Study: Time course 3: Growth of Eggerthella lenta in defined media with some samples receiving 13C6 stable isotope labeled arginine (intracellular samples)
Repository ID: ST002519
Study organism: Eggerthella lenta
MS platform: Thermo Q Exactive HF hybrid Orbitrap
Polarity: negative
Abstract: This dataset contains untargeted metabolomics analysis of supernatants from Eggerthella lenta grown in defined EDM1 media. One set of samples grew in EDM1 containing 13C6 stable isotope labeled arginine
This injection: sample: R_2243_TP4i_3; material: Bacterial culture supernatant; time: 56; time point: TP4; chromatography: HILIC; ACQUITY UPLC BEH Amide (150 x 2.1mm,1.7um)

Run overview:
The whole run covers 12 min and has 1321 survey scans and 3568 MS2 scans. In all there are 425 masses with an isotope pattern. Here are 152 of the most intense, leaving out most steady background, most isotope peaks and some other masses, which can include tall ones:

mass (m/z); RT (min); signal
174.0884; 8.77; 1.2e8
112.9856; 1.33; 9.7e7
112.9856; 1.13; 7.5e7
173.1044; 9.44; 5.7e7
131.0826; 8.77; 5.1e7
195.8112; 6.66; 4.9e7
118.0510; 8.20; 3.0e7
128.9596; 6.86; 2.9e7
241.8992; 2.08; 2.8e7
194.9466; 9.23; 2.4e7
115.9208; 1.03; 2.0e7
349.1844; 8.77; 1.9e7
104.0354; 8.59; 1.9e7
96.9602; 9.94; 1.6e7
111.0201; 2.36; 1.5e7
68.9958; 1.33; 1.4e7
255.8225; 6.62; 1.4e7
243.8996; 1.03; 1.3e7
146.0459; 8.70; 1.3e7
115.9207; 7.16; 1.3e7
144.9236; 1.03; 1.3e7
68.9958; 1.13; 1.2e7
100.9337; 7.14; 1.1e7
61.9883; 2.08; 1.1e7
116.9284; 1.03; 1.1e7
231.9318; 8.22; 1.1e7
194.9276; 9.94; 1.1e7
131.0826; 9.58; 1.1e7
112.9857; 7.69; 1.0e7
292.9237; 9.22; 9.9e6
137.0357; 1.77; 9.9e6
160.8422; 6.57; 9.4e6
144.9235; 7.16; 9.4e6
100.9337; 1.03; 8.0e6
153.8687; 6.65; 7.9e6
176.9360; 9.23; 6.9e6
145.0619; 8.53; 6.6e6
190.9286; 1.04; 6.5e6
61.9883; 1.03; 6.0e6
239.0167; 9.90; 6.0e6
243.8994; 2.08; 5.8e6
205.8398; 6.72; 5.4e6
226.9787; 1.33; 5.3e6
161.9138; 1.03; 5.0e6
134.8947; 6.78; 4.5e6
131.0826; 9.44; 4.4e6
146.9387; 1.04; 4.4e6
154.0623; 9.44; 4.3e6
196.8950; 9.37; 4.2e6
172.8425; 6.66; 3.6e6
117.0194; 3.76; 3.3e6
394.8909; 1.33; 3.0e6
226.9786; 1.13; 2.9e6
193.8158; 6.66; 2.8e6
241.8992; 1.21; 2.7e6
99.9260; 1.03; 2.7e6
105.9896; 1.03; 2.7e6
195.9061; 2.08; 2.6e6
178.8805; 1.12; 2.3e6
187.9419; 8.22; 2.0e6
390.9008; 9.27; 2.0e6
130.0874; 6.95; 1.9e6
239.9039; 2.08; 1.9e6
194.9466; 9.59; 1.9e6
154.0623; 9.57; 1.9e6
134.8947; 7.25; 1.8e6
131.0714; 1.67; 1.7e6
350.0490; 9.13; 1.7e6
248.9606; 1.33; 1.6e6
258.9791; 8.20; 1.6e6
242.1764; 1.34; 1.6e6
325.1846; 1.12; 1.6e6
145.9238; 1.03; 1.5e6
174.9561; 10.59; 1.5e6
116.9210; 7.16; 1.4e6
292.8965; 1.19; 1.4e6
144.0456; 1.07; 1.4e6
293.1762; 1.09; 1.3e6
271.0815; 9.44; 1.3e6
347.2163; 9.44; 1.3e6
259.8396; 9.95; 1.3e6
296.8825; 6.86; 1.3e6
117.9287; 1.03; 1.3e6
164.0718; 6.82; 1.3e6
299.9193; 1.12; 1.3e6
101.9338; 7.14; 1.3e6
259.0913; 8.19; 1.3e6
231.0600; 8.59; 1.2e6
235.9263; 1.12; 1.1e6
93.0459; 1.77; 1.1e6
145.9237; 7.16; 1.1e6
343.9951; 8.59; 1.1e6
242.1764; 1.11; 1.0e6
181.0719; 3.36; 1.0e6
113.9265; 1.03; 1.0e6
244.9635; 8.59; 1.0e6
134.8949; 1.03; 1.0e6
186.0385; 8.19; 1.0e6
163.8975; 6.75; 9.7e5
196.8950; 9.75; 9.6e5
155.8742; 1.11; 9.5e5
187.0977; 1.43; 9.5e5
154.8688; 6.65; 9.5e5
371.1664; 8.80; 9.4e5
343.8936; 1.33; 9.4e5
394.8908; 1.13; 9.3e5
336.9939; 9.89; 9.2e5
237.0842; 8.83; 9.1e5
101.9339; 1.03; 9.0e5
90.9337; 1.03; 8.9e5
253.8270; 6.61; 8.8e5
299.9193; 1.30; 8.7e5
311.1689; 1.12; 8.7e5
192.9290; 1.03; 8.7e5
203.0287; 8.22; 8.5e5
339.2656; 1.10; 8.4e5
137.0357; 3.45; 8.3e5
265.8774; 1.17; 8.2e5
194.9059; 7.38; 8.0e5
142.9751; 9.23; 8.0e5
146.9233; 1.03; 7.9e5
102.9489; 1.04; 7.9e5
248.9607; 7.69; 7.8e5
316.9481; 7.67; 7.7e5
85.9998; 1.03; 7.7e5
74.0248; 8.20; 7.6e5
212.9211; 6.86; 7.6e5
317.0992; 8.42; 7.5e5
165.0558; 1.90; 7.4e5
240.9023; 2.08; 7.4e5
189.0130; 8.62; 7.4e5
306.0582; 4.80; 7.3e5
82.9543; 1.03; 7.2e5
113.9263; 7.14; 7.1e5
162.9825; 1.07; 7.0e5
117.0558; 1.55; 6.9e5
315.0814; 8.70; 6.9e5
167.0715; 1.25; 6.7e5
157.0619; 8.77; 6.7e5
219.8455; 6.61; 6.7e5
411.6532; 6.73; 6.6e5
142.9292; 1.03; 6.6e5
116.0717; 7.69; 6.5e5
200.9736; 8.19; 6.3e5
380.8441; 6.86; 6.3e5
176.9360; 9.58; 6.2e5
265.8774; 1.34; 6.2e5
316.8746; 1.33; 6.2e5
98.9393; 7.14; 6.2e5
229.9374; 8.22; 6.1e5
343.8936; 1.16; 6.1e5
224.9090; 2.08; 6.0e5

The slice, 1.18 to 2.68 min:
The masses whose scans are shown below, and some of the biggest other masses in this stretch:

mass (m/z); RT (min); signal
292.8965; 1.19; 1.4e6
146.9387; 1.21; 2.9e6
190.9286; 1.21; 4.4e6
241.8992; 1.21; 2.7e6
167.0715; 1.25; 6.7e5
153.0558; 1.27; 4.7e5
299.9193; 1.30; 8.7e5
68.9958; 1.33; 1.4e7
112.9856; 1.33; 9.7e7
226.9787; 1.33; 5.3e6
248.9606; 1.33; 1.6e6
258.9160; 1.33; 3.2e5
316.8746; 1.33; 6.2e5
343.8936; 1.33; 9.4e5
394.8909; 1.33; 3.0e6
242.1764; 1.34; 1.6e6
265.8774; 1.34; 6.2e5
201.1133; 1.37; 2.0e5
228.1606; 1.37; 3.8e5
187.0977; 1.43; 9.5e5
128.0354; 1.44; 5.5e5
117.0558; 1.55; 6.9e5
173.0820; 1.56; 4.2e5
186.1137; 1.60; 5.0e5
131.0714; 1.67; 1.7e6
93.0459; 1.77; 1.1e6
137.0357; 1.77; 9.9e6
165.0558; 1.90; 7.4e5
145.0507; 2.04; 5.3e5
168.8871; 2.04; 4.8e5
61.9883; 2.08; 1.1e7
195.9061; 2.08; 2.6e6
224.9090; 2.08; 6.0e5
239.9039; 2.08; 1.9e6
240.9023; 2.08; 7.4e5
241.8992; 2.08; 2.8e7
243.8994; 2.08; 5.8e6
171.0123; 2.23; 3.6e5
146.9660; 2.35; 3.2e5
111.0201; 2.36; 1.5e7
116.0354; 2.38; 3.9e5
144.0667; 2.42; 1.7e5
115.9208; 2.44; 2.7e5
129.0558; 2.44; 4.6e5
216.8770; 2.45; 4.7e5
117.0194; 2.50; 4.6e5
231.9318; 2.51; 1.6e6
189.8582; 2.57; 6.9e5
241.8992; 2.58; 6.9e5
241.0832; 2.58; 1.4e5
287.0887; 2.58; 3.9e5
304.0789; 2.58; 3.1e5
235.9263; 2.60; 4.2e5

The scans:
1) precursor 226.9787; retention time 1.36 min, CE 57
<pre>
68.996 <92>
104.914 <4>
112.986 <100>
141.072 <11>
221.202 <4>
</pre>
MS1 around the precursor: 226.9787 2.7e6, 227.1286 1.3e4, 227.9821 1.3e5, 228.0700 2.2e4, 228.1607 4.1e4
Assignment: Best ion formula, uncertain: C4HF6O4-.
Annotated peaks: 68.996: CF3-; 112.986: C2F3O2-

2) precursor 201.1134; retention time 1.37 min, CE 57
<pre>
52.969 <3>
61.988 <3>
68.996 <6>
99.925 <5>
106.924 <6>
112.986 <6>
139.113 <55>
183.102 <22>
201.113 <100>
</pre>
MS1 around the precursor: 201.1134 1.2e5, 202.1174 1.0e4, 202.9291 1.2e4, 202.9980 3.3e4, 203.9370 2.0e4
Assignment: Likely formula C10H18O4 ([M-H]-, ion C10H17O4-). Class: Fatty Acyls.
Annotated peaks: 139.113: C9H15O- loss of CH2O3; 183.102: C10H15O3- loss of H2O; 201.113: precursor

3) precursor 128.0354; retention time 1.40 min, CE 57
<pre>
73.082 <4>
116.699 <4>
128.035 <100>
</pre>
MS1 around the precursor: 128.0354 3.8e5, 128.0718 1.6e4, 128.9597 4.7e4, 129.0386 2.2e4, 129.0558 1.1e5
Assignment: The ion is C5H6NO3-. A better scan would help confirm this.

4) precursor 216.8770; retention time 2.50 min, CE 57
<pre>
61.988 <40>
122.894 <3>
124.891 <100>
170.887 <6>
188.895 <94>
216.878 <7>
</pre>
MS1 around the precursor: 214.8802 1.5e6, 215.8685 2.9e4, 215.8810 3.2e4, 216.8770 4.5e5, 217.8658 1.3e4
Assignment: Reads as inorganic or metal-containing ion.

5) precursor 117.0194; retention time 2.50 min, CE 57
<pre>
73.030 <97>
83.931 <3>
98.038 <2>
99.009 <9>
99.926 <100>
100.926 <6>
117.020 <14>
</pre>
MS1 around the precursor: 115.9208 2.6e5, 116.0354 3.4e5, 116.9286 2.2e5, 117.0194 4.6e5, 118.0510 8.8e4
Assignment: [M-H]- of C4H6O4, probably Succinic acid, O=C(O)CCC(=O)O.

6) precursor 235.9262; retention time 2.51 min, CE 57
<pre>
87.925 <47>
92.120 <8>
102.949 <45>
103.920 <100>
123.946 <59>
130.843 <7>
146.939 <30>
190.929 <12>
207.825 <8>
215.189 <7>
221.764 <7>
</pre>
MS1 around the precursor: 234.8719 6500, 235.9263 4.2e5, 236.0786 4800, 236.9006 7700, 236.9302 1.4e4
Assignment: Reads as inorganic or metal-containing ion.

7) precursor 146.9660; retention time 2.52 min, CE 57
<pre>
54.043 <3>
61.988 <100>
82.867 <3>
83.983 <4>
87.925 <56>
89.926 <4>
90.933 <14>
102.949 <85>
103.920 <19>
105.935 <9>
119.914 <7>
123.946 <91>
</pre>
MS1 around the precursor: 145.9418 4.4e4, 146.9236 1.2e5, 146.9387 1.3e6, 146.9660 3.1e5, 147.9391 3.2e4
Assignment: Reads as inorganic or metal-containing ion. The spectrum may be mixed.

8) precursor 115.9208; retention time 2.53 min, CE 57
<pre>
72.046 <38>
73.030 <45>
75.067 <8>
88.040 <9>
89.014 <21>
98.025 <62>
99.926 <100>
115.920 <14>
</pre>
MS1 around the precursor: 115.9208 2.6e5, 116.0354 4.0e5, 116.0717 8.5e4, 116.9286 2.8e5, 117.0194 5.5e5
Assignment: No confident match or formula. The spectrum may be mixed.

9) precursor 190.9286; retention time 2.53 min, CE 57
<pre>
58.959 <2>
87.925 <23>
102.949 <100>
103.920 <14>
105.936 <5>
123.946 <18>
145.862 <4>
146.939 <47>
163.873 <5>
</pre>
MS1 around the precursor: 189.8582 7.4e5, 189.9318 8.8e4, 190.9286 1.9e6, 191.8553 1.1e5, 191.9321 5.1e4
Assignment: Reads as inorganic or metal-containing ion.

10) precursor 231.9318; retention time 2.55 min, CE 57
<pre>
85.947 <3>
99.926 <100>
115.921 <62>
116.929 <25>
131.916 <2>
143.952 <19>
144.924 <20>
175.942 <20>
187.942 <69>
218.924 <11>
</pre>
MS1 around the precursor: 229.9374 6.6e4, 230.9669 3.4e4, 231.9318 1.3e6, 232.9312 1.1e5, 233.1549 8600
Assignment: Reads as inorganic or metal-containing ion.

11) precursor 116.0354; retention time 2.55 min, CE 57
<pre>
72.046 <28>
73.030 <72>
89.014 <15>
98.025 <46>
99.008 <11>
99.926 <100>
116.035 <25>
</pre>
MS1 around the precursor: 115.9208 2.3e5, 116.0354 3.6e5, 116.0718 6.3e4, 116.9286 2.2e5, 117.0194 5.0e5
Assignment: The ion is C4H6NO3-.
Annotated peaks: 72.046: C3H6NO- loss of CO2; 73.030: C3H5O2- loss of HNCO; 98.025: C4H4NO2- loss of H2O; 99.008: C4H3O3- loss of NH3; 116.035: precursor

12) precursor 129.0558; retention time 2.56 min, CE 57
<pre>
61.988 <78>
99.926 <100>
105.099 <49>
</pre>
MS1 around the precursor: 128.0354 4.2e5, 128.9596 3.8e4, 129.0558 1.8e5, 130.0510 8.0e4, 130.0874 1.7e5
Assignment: The ion is C6H9O3-. Some main peaks are unassigned, so the spectrum may be mixed.

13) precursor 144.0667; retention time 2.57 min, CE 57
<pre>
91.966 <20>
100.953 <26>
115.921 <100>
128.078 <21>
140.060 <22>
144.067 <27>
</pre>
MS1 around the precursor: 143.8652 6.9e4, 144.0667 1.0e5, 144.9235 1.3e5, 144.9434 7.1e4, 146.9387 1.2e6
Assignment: Best ion formula, uncertain: C6H10NO3-. Some main peaks are unassigned, so the spectrum may be mixed.

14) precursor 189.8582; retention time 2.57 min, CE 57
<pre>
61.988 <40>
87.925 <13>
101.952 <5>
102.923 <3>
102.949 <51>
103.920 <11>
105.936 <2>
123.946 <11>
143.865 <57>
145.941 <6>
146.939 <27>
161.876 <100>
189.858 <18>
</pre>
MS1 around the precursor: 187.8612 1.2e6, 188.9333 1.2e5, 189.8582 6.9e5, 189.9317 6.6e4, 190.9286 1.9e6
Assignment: Reads as inorganic or metal-containing ion.

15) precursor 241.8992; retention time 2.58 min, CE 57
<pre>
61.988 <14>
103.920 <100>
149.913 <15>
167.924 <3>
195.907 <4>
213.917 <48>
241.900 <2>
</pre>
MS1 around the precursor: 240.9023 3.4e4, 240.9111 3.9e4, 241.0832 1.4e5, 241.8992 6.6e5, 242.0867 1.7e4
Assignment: Reads as inorganic or metal-containing ion.

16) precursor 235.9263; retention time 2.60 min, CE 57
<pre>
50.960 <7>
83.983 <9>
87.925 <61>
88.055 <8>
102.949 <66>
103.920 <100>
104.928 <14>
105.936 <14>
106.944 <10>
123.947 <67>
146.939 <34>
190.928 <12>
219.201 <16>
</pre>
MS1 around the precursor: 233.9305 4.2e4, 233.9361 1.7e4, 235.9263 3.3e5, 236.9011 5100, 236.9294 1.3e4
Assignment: Reads as inorganic or metal-containing ion.

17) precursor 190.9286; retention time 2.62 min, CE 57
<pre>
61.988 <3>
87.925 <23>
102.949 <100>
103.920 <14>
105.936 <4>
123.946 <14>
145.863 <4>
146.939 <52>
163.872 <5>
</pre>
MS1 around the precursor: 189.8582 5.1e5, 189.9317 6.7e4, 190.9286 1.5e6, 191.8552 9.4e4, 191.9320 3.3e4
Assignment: Reads as inorganic or metal-containing ion.

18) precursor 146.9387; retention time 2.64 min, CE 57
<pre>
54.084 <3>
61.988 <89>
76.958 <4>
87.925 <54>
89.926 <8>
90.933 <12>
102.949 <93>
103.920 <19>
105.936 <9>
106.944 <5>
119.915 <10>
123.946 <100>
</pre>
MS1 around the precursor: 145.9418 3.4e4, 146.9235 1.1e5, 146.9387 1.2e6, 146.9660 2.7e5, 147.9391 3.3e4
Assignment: Reads as inorganic or metal-containing ion.

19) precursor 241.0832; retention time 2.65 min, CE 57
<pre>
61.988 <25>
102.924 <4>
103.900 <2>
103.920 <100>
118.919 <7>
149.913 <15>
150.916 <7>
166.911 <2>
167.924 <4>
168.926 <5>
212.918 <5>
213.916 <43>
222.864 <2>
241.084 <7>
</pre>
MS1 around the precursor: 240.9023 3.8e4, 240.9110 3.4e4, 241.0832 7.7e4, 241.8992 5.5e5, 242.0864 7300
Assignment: Reads as inorganic or metal-containing ion. The spectrum may be mixed.

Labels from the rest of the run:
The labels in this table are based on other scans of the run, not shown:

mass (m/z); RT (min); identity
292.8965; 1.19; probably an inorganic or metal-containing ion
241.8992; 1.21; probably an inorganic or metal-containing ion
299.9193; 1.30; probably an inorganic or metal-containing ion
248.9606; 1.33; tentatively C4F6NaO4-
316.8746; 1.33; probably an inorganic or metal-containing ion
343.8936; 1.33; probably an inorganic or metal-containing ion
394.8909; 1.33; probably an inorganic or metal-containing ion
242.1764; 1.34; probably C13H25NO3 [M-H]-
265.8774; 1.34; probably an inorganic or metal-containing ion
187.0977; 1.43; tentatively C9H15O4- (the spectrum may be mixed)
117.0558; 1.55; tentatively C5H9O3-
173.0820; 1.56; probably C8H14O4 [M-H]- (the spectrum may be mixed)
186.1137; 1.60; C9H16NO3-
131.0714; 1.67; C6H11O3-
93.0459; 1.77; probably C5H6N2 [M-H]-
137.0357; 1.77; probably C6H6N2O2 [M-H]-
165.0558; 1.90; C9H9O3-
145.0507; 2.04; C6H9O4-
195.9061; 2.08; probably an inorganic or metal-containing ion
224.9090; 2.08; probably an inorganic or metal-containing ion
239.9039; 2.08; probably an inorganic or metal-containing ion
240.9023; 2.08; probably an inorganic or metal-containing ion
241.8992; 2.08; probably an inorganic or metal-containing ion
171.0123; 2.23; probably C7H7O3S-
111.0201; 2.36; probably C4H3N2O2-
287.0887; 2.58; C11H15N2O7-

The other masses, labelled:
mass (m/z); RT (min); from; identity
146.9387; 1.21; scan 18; probably an inorganic or metal-containing ion
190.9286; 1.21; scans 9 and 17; probably an inorganic or metal-containing ion
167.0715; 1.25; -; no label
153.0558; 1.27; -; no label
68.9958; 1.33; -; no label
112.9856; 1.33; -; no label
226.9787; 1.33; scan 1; tentatively C4HF6O4-
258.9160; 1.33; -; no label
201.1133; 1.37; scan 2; probably C10H18O4 [M-H]-
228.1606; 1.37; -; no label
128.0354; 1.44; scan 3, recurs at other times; probably C5H6NO3- (perhaps background, or a peak's tail)
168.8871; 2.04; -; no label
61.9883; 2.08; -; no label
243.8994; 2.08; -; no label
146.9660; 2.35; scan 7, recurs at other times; probably an inorganic or metal-containing ion (perhaps background, or a peak's tail)
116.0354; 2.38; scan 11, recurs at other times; C4H6NO3- (perhaps background, or a peak's tail)
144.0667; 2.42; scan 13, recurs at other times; tentatively C6H10NO3- (the spectrum may be mixed) (perhaps background, or a peak's tail)
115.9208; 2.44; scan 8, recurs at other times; no label (perhaps background, or a peak's tail)
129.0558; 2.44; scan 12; probably C6H9O3- (the spectrum may be mixed)
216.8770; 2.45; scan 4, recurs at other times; probably an inorganic or metal-containing ion (perhaps background, or a peak's tail)
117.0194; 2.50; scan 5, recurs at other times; likely Succinic acid, C4H6O4 [M-H]- (perhaps background, or a peak's tail)
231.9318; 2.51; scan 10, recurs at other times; probably an inorganic or metal-containing ion (perhaps background, or a peak's tail)
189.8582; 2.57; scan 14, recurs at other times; probably an inorganic or metal-containing ion (perhaps background, or a peak's tail)
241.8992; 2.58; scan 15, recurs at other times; probably an inorganic or metal-containing ion (perhaps background, or a peak's tail)
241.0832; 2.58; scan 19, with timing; probably [M-H]- of the molecule that gives 287.0887 (C10H14N2O5)
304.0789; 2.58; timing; probably [M+NO3]- of the molecule that gives 287.0887 (C10H14N2O5)
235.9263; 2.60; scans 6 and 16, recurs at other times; probably an inorganic or metal-containing ion (perhaps background, or a peak's tail)

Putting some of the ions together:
- At 2.58 min, 3 masses probably come from one molecule, C10H14N2O5: 287.0887 [M+HCOO]-, 241.0832 [M-H]- and 304.0789 [M+NO3]-.